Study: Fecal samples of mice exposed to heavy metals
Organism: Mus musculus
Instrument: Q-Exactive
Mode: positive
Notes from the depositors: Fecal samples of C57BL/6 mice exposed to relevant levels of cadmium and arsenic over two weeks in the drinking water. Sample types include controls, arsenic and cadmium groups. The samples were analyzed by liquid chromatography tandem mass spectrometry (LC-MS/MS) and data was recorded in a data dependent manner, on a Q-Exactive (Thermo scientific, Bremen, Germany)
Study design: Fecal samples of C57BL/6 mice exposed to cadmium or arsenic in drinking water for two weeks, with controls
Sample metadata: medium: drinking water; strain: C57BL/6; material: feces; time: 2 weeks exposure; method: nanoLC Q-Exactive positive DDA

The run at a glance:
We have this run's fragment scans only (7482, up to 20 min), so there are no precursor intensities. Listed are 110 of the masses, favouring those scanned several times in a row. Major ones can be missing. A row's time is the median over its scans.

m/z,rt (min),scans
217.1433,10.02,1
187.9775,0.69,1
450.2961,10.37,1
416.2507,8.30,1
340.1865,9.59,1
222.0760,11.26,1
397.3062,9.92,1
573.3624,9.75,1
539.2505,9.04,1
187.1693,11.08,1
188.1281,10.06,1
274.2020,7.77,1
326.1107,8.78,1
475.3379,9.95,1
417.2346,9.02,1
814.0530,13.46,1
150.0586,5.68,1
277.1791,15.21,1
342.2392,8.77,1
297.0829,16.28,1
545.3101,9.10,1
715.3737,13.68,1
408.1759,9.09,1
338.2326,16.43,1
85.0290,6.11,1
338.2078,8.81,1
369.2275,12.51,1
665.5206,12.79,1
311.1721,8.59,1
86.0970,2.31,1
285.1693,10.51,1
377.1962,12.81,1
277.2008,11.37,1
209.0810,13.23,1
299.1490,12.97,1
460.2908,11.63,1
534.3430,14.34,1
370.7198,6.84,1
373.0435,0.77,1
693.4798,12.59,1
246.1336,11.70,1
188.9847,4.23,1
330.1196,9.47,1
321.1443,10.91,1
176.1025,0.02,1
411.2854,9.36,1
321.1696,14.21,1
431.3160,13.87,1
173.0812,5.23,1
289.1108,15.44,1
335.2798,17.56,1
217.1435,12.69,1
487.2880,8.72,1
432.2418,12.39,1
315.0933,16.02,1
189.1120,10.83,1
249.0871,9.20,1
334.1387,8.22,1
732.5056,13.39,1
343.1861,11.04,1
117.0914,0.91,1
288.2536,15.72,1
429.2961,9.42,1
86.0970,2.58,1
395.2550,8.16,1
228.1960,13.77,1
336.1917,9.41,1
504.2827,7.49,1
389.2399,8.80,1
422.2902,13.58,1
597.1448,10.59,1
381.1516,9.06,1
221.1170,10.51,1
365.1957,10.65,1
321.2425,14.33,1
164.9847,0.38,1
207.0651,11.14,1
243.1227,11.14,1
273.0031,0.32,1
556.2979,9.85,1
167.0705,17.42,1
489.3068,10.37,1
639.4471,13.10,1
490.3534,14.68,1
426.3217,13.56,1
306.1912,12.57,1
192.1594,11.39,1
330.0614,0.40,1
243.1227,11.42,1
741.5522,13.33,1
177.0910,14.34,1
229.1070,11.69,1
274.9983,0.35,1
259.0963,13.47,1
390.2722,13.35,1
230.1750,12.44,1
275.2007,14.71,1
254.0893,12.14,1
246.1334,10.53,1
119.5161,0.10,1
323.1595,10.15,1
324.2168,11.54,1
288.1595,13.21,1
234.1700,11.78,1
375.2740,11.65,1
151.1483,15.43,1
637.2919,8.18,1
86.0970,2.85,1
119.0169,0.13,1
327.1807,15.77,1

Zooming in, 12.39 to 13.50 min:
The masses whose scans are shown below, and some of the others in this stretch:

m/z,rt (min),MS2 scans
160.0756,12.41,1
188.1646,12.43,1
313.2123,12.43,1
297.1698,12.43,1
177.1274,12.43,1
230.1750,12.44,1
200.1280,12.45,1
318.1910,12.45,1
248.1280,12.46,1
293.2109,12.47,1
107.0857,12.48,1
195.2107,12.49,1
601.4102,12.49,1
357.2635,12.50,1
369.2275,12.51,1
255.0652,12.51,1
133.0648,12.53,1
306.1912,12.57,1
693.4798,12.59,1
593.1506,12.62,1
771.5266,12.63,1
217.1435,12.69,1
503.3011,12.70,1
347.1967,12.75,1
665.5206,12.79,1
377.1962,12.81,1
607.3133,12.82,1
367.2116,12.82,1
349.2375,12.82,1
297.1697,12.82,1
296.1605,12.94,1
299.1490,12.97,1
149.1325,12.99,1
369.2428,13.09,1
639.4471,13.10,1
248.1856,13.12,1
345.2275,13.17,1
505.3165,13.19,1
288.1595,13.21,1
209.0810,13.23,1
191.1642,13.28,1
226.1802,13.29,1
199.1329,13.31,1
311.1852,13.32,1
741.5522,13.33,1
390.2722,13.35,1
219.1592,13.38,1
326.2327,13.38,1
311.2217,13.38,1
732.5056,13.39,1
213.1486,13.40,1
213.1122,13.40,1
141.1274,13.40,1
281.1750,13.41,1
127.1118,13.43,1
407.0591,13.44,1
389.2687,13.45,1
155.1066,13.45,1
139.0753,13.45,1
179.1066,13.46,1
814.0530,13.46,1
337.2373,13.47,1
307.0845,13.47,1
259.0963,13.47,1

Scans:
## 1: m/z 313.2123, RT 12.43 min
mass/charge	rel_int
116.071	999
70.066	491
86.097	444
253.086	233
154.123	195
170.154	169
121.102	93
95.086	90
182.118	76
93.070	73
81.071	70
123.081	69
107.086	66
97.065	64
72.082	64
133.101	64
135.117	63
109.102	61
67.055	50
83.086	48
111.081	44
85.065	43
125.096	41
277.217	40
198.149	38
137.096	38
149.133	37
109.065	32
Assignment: C16H29N2O4+; most likely C16H28N2O4 as [M+H]+. No structure assigned. Class: Carboxylic acids and derivatives.
Annotated peaks: 67.055 C5H7+; 70.066 C4H8N+; 72.082 C4H10N+; 81.071 C6H9+; 83.086 C6H11+; 85.065 C5H9O+; 86.097 C5H12N+; 93.070 C7H9+; 95.086 C7H11+; 97.065 C6H9O+; 107.086 C8H11+; 109.102 C8H13+; 111.081 C7H11O+; 116.071 C5H10NO2+; 121.102 C9H13+; 123.081 C8H11O+; 125.096 C8H13O+; 133.101 C10H13+; 135.117 C10H15+; 154.123 C9H16NO+; 170.154 C10H20NO+; 182.118 C10H16NO2+

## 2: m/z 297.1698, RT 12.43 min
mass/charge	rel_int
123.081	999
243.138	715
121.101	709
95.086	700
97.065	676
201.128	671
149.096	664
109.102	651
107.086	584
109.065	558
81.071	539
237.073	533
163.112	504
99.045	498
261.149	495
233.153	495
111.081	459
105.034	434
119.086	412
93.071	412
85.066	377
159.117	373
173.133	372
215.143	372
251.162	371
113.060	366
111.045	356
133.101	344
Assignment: The ion is C16H25O5+.
Annotated peaks: 81.071 C6H9+; 85.066 C5H9O+; 93.071 C7H9+; 95.086 C7H11+; 97.065 C6H9O+; 99.045 C5H7O2+; 105.034 C7H5O+; 107.086 C8H11+; 109.065 C7H9O+; 109.102 C8H13+; 111.045 C6H7O2+; 111.081 C7H11O+; 113.060 C6H9O2+; 119.086 C9H11+; 121.101 C9H13+; 123.081 C8H11O+; 133.101 C10H13+; 149.096 C10H13O+; 159.117 C12H15+; 163.112 C11H15O+; 173.133 C13H17+; 201.128 C14H17O+; 215.143 C15H19O+; 233.153 C15H21O2+; 243.138 C16H19O2+; 261.149 C16H21O3+

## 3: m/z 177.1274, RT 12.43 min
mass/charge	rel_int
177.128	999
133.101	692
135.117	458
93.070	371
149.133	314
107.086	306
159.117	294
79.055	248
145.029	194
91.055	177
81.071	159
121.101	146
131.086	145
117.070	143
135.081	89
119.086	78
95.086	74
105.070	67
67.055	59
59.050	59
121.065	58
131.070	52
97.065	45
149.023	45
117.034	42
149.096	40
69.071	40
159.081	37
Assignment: The ion is C12H17O+.
Annotated peaks: 59.050 C3H7O+; 67.055 C5H7+; 69.071 C5H9+; 79.055 C6H7+; 81.071 C6H9+; 91.055 C7H7+; 93.070 C7H9+; 95.086 C7H11+; 97.065 C6H9O+; 105.070 C8H9+; 107.086 C8H11+; 117.070 C9H9+; 119.086 C9H11+; 121.065 C8H9O+; 121.101 C9H13+; 131.086 C10H11+; 133.101 C10H13+; 135.081 C9H11O+; 135.117 C10H15+; 149.096 C10H13O+; 149.133 C11H17+; 159.117 C12H15+; 177.128 C12H17O+ (precursor)

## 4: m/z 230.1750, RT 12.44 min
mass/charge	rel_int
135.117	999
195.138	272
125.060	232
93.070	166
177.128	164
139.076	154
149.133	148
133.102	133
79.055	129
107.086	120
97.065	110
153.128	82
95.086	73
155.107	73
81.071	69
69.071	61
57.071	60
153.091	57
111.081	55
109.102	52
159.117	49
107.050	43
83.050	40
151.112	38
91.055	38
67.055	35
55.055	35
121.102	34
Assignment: C12H24NO3+; most likely C12H20O3 as [M+NH4]+. No structure assigned.
Possible structures for C12H20O3 [M+NH4]+ (probability): Dihydrojasmonic Acid, CCCCCC1C(=O)CCC1CC(=O)O, p=33%; not listed, p=67%
Annotated peaks: 57.071 C4H9+; 69.071 C5H9+; 79.055 C6H7+; 81.071 C6H9+; 83.050 C5H7O+; 93.070 C7H9+; 95.086 C7H11+; 97.065 C6H9O+; 107.050 C7H7O+; 107.086 C8H11+; 109.102 C8H13+; 111.081 C7H11O+; 125.060 C7H9O2+; 133.102 C10H13+; 135.117 C10H15+; 149.133 C11H17+; 153.091 C9H13O2+; 153.128 C10H17O+; 155.107 C9H15O2+; 159.117 C12H15+; 177.128 C12H17O+; 195.138 C12H19O2+

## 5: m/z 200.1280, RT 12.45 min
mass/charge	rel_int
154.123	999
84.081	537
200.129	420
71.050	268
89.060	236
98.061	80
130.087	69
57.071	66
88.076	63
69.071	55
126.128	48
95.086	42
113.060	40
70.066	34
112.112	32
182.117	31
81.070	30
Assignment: The ion is C10H18NO3+.
Possible structures for C10H17NO3 [M+H]+ (probability): CC(C)CC1=NC(C)(C(C)O)OC1=O, p=16%; not listed, p=84%
Annotated peaks: 57.071 C4H9+; 69.071 C5H9+; 71.050 C4H7O+; 84.081 C5H10N+; 88.076 C4H10NO+; 89.060 C4H9O2+; 95.086 C7H11+; 98.061 C5H8NO+; 126.128 C8H16N+; 130.087 C6H12NO2+; 154.123 C9H16NO+; 200.129 C10H18NO3+ (precursor)

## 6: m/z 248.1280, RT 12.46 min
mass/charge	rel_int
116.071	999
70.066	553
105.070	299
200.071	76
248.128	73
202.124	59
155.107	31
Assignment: [M+H]+ of C14H17NO3; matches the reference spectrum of O=C(O)C1CCCN1C(=O)CCc1ccccc1.
Annotated peaks: 70.066 C4H8N+ pyrrolinium (proline/pyrrolidine immonium); 105.070 C8H9+; 116.071 C5H10NO2+; 202.124 C13H16NO+; 248.128 C14H18NO3+ (precursor)

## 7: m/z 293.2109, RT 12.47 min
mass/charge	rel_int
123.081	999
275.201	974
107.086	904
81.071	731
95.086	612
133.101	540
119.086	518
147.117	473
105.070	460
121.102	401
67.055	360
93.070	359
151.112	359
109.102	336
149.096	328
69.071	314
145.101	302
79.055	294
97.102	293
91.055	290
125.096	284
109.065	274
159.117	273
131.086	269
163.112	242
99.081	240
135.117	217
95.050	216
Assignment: The ion is C18H29O3+.
Annotated peaks: 67.055 C5H7+; 69.071 C5H9+; 79.055 C6H7+; 81.071 C6H9+; 91.055 C7H7+; 93.070 C7H9+; 95.050 C6H7O+; 95.086 C7H11+; 97.102 C7H13+; 99.081 C6H11O+; 105.070 C8H9+; 107.086 C8H11+; 109.065 C7H9O+; 109.102 C8H13+; 119.086 C9H11+; 121.102 C9H13+; 123.081 C8H11O+; 125.096 C8H13O+; 131.086 C10H11+; 133.101 C10H13+; 135.117 C10H15+; 145.101 C11H13+; 147.117 C11H15+; 149.096 C10H13O+; 151.112 C10H15O+; 159.117 C12H15+; 163.112 C11H15O+; 275.201 C18H27O2+

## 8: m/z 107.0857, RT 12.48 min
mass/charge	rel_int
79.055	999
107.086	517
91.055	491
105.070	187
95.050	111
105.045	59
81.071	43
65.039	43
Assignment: Tentative composition C8H11+. May be an in-source fragment.
Annotated peaks: 65.039 C5H5+; 79.055 C6H7+; 81.071 C6H9+; 91.055 C7H7+; 107.086 C8H11+ (precursor)

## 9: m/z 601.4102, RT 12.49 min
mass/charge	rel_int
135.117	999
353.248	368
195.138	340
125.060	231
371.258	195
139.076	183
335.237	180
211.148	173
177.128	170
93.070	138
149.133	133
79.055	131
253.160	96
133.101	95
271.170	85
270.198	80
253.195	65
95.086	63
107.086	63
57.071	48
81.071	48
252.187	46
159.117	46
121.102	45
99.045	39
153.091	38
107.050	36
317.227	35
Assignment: Tentative composition C36H57O7+.
Annotated peaks: 57.071 C4H9+; 79.055 C6H7+; 81.071 C6H9+; 93.070 C7H9+; 95.086 C7H11+; 107.086 C8H11+; 121.102 C9H13+; 125.060 C7H9O2+; 133.101 C10H13+; 135.117 C10H15+; 139.076 C8H11O2+; 149.133 C11H17+; 159.117 C12H15+; 177.128 C12H17O+; 195.138 C12H19O2+; 211.148 C16H19+; 253.160 C18H21O+; 253.195 C19H25+; 271.170 C18H23O2+; 335.237 C24H31O+; 353.248 C24H33O2+; 371.258 C24H35O3+

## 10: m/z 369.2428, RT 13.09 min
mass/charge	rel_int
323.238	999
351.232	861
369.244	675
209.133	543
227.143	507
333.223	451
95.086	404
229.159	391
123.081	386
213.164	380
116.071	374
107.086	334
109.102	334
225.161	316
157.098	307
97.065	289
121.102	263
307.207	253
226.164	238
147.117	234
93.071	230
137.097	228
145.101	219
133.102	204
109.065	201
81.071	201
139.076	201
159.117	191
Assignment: Mass differences fit H2O to 351.232, 2 H2O to 333.223, CH2O2 to 323.238. Fragments with one fitting formula: 159.117 C12H15+, 147.117 C11H15+, 145.101 C11H13+, 133.102 C10H13+, 121.102 C9H13+, 116.071 C5H10NO2+, 109.102 C8H13+, 107.086 C8H11+, 97.065 C6H9O+, 95.086 C7H11+, 93.071 C7H9+, 81.071 C6H9+. No confident formula. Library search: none.

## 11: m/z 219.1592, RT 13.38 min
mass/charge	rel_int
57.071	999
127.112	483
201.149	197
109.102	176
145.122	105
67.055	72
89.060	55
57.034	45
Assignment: [M+H]+ of MG 8:0, C11H22O4; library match, given at the level the spectrum supports. Branching and the place of the chain on the backbone are not determined. Belongs to monoacylglycerol.
Annotated peaks: 57.034 C3H5O+; 57.071 C4H9+; 67.055 C5H7+; 89.060 C4H9O2+; 109.102 C8H13+; 127.112 C8H15O+; 145.122 C8H17O2+; 201.149 C11H21O3+

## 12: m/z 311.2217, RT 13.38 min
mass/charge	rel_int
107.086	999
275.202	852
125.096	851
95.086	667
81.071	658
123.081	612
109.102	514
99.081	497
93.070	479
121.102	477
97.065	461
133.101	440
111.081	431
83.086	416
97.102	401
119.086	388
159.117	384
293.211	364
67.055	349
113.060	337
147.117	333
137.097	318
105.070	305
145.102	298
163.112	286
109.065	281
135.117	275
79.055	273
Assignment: The ion is C18H31O4+.
Annotated peaks: 67.055 C5H7+; 79.055 C6H7+; 81.071 C6H9+; 83.086 C6H11+; 93.070 C7H9+; 95.086 C7H11+; 97.065 C6H9O+; 97.102 C7H13+; 99.081 C6H11O+; 105.070 C8H9+; 107.086 C8H11+; 109.065 C7H9O+; 109.102 C8H13+; 111.081 C7H11O+; 113.060 C6H9O2+; 119.086 C9H11+; 121.102 C9H13+; 123.081 C8H11O+; 125.096 C8H13O+; 133.101 C10H13+; 135.117 C10H15+; 137.097 C9H13O+; 145.102 C11H13+; 147.117 C11H15+; 159.117 C12H15+; 163.112 C11H15O+; 275.202 C18H27O2+; 293.211 C18H29O3+

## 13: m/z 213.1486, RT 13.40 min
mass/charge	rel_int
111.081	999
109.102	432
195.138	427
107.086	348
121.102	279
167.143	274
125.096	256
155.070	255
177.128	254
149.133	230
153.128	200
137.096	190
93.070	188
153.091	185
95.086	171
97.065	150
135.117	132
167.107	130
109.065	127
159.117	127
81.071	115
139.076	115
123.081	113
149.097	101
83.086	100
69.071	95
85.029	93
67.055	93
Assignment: The ion is C12H21O3+.
Annotated peaks: 67.055 C5H7+; 69.071 C5H9+; 81.071 C6H9+; 83.086 C6H11+; 85.029 C4H5O2+; 93.070 C7H9+; 95.086 C7H11+; 97.065 C6H9O+; 107.086 C8H11+; 109.065 C7H9O+; 109.102 C8H13+; 111.081 C7H11O+; 121.102 C9H13+; 123.081 C8H11O+; 125.096 C8H13O+; 135.117 C10H15+; 137.096 C9H13O+; 139.076 C8H11O2+; 149.097 C10H13O+; 149.133 C11H17+; 153.091 C9H13O2+; 153.128 C10H17O+; 155.070 C8H11O3+; 159.117 C12H15+; 167.107 C10H15O2+; 167.143 C11H19O+; 177.128 C12H17O+; 195.138 C12H19O2+

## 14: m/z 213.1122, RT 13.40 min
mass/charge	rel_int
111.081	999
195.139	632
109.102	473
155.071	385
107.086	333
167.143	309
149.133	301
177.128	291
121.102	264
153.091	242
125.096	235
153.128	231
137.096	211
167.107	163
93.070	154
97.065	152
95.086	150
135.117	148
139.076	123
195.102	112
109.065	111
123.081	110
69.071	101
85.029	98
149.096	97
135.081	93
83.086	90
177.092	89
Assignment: The ion is C11H17O4+.
Annotated peaks: 69.071 C5H9+; 83.086 C6H11+; 85.029 C4H5O2+; 93.070 C7H9+; 95.086 C7H11+; 97.065 C6H9O+; 107.086 C8H11+; 109.065 C7H9O+; 109.102 C8H13+; 111.081 C7H11O+; 121.102 C9H13+; 123.081 C8H11O+; 125.096 C8H13O+; 135.081 C9H11O+; 135.117 C10H15+; 137.096 C9H13O+; 139.076 C8H11O2+; 149.096 C10H13O+; 153.091 C9H13O2+; 155.071 C8H11O3+; 167.107 C10H15O2+; 177.092 C11H13O2+; 195.102 C11H15O3+

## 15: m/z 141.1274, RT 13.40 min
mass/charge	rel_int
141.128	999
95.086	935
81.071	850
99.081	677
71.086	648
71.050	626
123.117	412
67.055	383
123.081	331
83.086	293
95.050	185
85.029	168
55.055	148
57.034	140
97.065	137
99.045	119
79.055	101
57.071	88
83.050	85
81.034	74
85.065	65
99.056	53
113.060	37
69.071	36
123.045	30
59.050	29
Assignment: C9H17O+; most likely C9H16O as [M+H]+. No structure assigned.
Annotated peaks: 55.055 C4H7+; 57.034 C3H5O+; 57.071 C4H9+; 67.055 C5H7+; 71.050 C4H7O+; 71.086 C5H11+; 79.055 C6H7+; 81.071 C6H9+; 83.050 C5H7O+; 83.086 C6H11+; 85.065 C5H9O+; 95.086 C7H11+; 97.065 C6H9O+; 99.081 C6H11O+; 123.117 C9H15+; 141.128 C9H17O+ (precursor)

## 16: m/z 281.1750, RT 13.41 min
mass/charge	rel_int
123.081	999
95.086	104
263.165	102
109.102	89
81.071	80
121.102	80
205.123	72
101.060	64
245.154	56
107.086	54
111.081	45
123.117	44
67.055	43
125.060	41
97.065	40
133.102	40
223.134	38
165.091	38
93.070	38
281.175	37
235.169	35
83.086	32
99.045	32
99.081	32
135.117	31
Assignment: The ion is C16H25O4+.
Annotated peaks: 67.055 C5H7+; 81.071 C6H9+; 95.086 C7H11+; 97.065 C6H9O+; 101.060 C5H9O2+; 107.086 C8H11+; 109.102 C8H13+; 111.081 C7H11O+; 121.102 C9H13+; 123.081 C8H11O+; 123.117 C9H15+; 125.060 C7H9O2+; 205.123 C13H17O2+; 245.154 C16H21O2+; 263.165 C16H23O3+; 281.175 C16H25O4+ (precursor)

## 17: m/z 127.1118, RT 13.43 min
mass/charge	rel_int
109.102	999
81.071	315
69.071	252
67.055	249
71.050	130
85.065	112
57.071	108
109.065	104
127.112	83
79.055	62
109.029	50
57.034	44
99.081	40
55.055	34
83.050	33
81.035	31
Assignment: The ion is C8H15O+. May be an in-source fragment.
Annotated peaks: 57.034 C3H5O+; 57.071 C4H9+; 67.055 C5H7+; 69.071 C5H9+; 71.050 C4H7O+; 79.055 C6H7+; 81.071 C6H9+; 85.065 C5H9O+; 99.081 C6H11O+; 109.102 C8H13+; 127.112 C8H15O+ (precursor)

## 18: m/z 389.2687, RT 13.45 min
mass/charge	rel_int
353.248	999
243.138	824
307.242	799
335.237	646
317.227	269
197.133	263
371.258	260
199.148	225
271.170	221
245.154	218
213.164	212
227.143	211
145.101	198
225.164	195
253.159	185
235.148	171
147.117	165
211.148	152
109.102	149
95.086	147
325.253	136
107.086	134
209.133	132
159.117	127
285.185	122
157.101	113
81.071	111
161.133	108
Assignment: The ion is C24H37O4+. Class: Steroids and steroid derivatives.
Annotated peaks: 81.071 C6H9+; 95.086 C7H11+; 107.086 C8H11+; 109.102 C8H13+; 145.101 C11H13+; 147.117 C11H15+; 157.101 C12H13+; 159.117 C12H15+; 161.133 C12H17+; 197.133 C15H17+; 199.148 C15H19+; 209.133 C16H17+; 211.148 C16H19+; 213.164 C16H21+; 225.164 C17H21+; 227.143 C16H19O+; 243.138 C16H19O2+; 245.154 C16H21O2+; 271.170 C18H23O2+; 285.185 C19H25O2+; 307.242 C23H31+; 317.227 C24H29+; 325.253 C23H33O+; 335.237 C24H31O+; 353.248 C24H33O2+; 371.258 C24H35O3+

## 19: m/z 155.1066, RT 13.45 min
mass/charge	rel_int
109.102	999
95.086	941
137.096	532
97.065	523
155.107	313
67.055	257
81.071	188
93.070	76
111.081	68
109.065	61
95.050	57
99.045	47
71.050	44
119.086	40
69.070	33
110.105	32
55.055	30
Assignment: C9H15O2+; most likely C9H14O2 as [M+H]+. No structure assigned.
Annotated peaks: 67.055 C5H7+; 71.050 C4H7O+; 81.071 C6H9+; 93.070 C7H9+; 95.050 C6H7O+; 95.086 C7H11+; 97.065 C6H9O+; 99.045 C5H7O2+; 109.065 C7H9O+; 109.102 C8H13+; 111.081 C7H11O+; 119.086 C9H11+; 137.096 C9H13O+; 155.107 C9H15O2+ (precursor)

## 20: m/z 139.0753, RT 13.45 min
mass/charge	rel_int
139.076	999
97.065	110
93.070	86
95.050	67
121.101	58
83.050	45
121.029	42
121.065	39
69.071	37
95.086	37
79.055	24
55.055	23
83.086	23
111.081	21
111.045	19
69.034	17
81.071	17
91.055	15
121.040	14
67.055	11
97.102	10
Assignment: The ion is C8H11O2+. May be an in-source fragment.
Annotated peaks: 55.055 C4H7+; 67.055 C5H7+; 69.034 C4H5O+; 69.071 C5H9+; 79.055 C6H7+; 81.071 C6H9+; 83.050 C5H7O+; 83.086 C6H11+; 91.055 C7H7+; 93.070 C7H9+; 95.050 C6H7O+; 95.086 C7H11+; 97.065 C6H9O+; 111.045 C6H7O2+; 111.081 C7H11O+; 121.065 C8H9O+; 139.076 C8H11O2+ (precursor)

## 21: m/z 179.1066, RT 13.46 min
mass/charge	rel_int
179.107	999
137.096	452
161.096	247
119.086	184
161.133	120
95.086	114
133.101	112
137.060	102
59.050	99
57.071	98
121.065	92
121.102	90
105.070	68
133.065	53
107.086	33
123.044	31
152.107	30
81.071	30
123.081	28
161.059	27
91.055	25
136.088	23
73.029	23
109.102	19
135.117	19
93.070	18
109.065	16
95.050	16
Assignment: The ion is C11H15O2+.
Annotated peaks: 57.071 C4H9+; 59.050 C3H7O+; 73.029 C3H5O2+; 81.071 C6H9+; 91.055 C7H7+; 95.086 C7H11+; 105.070 C8H9+; 107.086 C8H11+; 109.102 C8H13+; 119.086 C9H11+; 121.065 C8H9O+; 121.102 C9H13+; 123.044 C7H7O2+; 123.081 C8H11O+; 133.065 C9H9O+; 133.101 C10H13+; 135.117 C10H15+; 137.060 C8H9O2+; 137.096 C9H13O+; 161.096 C11H13O+; 179.107 C11H15O2+ (precursor)

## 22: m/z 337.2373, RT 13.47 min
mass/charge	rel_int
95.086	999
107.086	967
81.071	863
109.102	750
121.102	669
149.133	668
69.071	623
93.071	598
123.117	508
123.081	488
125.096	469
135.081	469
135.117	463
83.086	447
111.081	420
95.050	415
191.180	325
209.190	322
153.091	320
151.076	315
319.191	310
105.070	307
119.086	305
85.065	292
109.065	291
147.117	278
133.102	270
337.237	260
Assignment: The ion is C20H33O4+.
Annotated peaks: 69.071 C5H9+; 81.071 C6H9+; 83.086 C6H11+; 85.065 C5H9O+; 93.071 C7H9+; 95.050 C6H7O+; 95.086 C7H11+; 105.070 C8H9+; 107.086 C8H11+; 109.065 C7H9O+; 109.102 C8H13+; 111.081 C7H11O+; 119.086 C9H11+; 121.102 C9H13+; 123.081 C8H11O+; 123.117 C9H15+; 125.096 C8H13O+; 133.102 C10H13+; 135.081 C9H11O+; 135.117 C10H15+; 147.117 C11H15+; 149.133 C11H17+; 151.076 C9H11O2+; 153.091 C9H13O2+; 191.180 C14H23+; 209.190 C14H25O+; 337.237 C20H33O4+ (precursor)

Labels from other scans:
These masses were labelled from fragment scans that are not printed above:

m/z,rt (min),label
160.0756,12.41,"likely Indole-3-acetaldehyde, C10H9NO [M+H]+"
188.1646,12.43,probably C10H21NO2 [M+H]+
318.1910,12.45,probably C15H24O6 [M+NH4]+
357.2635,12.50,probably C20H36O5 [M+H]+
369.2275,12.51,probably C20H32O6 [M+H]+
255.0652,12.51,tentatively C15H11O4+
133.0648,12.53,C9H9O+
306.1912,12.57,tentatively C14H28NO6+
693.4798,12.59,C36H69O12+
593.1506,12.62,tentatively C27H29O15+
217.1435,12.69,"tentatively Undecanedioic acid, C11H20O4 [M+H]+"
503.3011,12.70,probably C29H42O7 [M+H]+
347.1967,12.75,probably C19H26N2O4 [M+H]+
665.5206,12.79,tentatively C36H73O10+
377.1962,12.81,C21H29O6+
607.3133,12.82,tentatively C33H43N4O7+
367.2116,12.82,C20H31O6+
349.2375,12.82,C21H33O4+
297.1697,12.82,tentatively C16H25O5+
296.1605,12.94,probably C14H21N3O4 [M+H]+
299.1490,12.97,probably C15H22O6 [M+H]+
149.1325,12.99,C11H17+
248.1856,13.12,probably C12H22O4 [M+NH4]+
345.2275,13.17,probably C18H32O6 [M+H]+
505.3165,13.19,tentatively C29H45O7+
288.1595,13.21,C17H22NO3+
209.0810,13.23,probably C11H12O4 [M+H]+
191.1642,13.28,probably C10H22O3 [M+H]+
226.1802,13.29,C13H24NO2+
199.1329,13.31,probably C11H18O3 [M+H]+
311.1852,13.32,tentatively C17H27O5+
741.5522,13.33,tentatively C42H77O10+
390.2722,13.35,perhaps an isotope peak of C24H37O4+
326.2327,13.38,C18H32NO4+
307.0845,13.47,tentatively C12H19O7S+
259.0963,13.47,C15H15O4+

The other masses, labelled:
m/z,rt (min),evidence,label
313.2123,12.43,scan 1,probably C16H28N2O4 [M+H]+
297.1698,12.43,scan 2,C16H25O5+
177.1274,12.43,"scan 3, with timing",probably [M+H-2H2O]+ of the molecule that gives 230.1750 (C12H20O3)
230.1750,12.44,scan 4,probably C12H20O3 [M+NH4]+
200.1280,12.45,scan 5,C10H18NO3+
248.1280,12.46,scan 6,"putatively O=C(O)C1CCCN1C(=O)CCc1ccccc1, C14H17NO3 [M+H]+"
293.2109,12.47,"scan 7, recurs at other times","C18H29O3+ (perhaps background, or a peak's tail)"
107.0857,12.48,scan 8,tentatively C8H11+
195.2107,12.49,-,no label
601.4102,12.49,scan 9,tentatively C36H57O7+
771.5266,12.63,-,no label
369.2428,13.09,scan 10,no label
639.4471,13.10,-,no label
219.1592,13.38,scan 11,"putatively MG 8:0, C11H22O4 [M+H]+"
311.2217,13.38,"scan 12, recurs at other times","C18H31O4+ (perhaps background, or a peak's tail)"
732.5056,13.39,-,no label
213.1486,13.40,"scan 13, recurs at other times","C12H21O3+ (perhaps background, or a peak's tail)"
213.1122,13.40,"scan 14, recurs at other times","C11H17O4+ (perhaps background, or a peak's tail)"
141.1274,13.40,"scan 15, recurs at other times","probably C9H16O [M+H]+ (perhaps background, or a peak's tail)"
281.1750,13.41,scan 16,C16H25O4+
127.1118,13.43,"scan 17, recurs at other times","C8H15O+ (perhaps background, or a peak's tail)"
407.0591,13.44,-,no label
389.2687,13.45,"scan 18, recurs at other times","C24H37O4+ (perhaps background, or a peak's tail)"
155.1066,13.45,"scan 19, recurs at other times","probably C9H14O2 [M+H]+ (perhaps background, or a peak's tail)"
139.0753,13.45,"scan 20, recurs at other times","C8H11O2+ (perhaps background, or a peak's tail)"
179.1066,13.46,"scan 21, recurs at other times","C11H15O2+ (perhaps background, or a peak's tail)"
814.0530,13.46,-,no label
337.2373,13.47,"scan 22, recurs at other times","C20H33O4+ (perhaps background, or a peak's tail)"

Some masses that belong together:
- At 12.44 min, 2 masses probably come from one molecule, C12H20O3: 230.1750 [M+NH4]+ and 177.1274 [M+H-2H2O]+.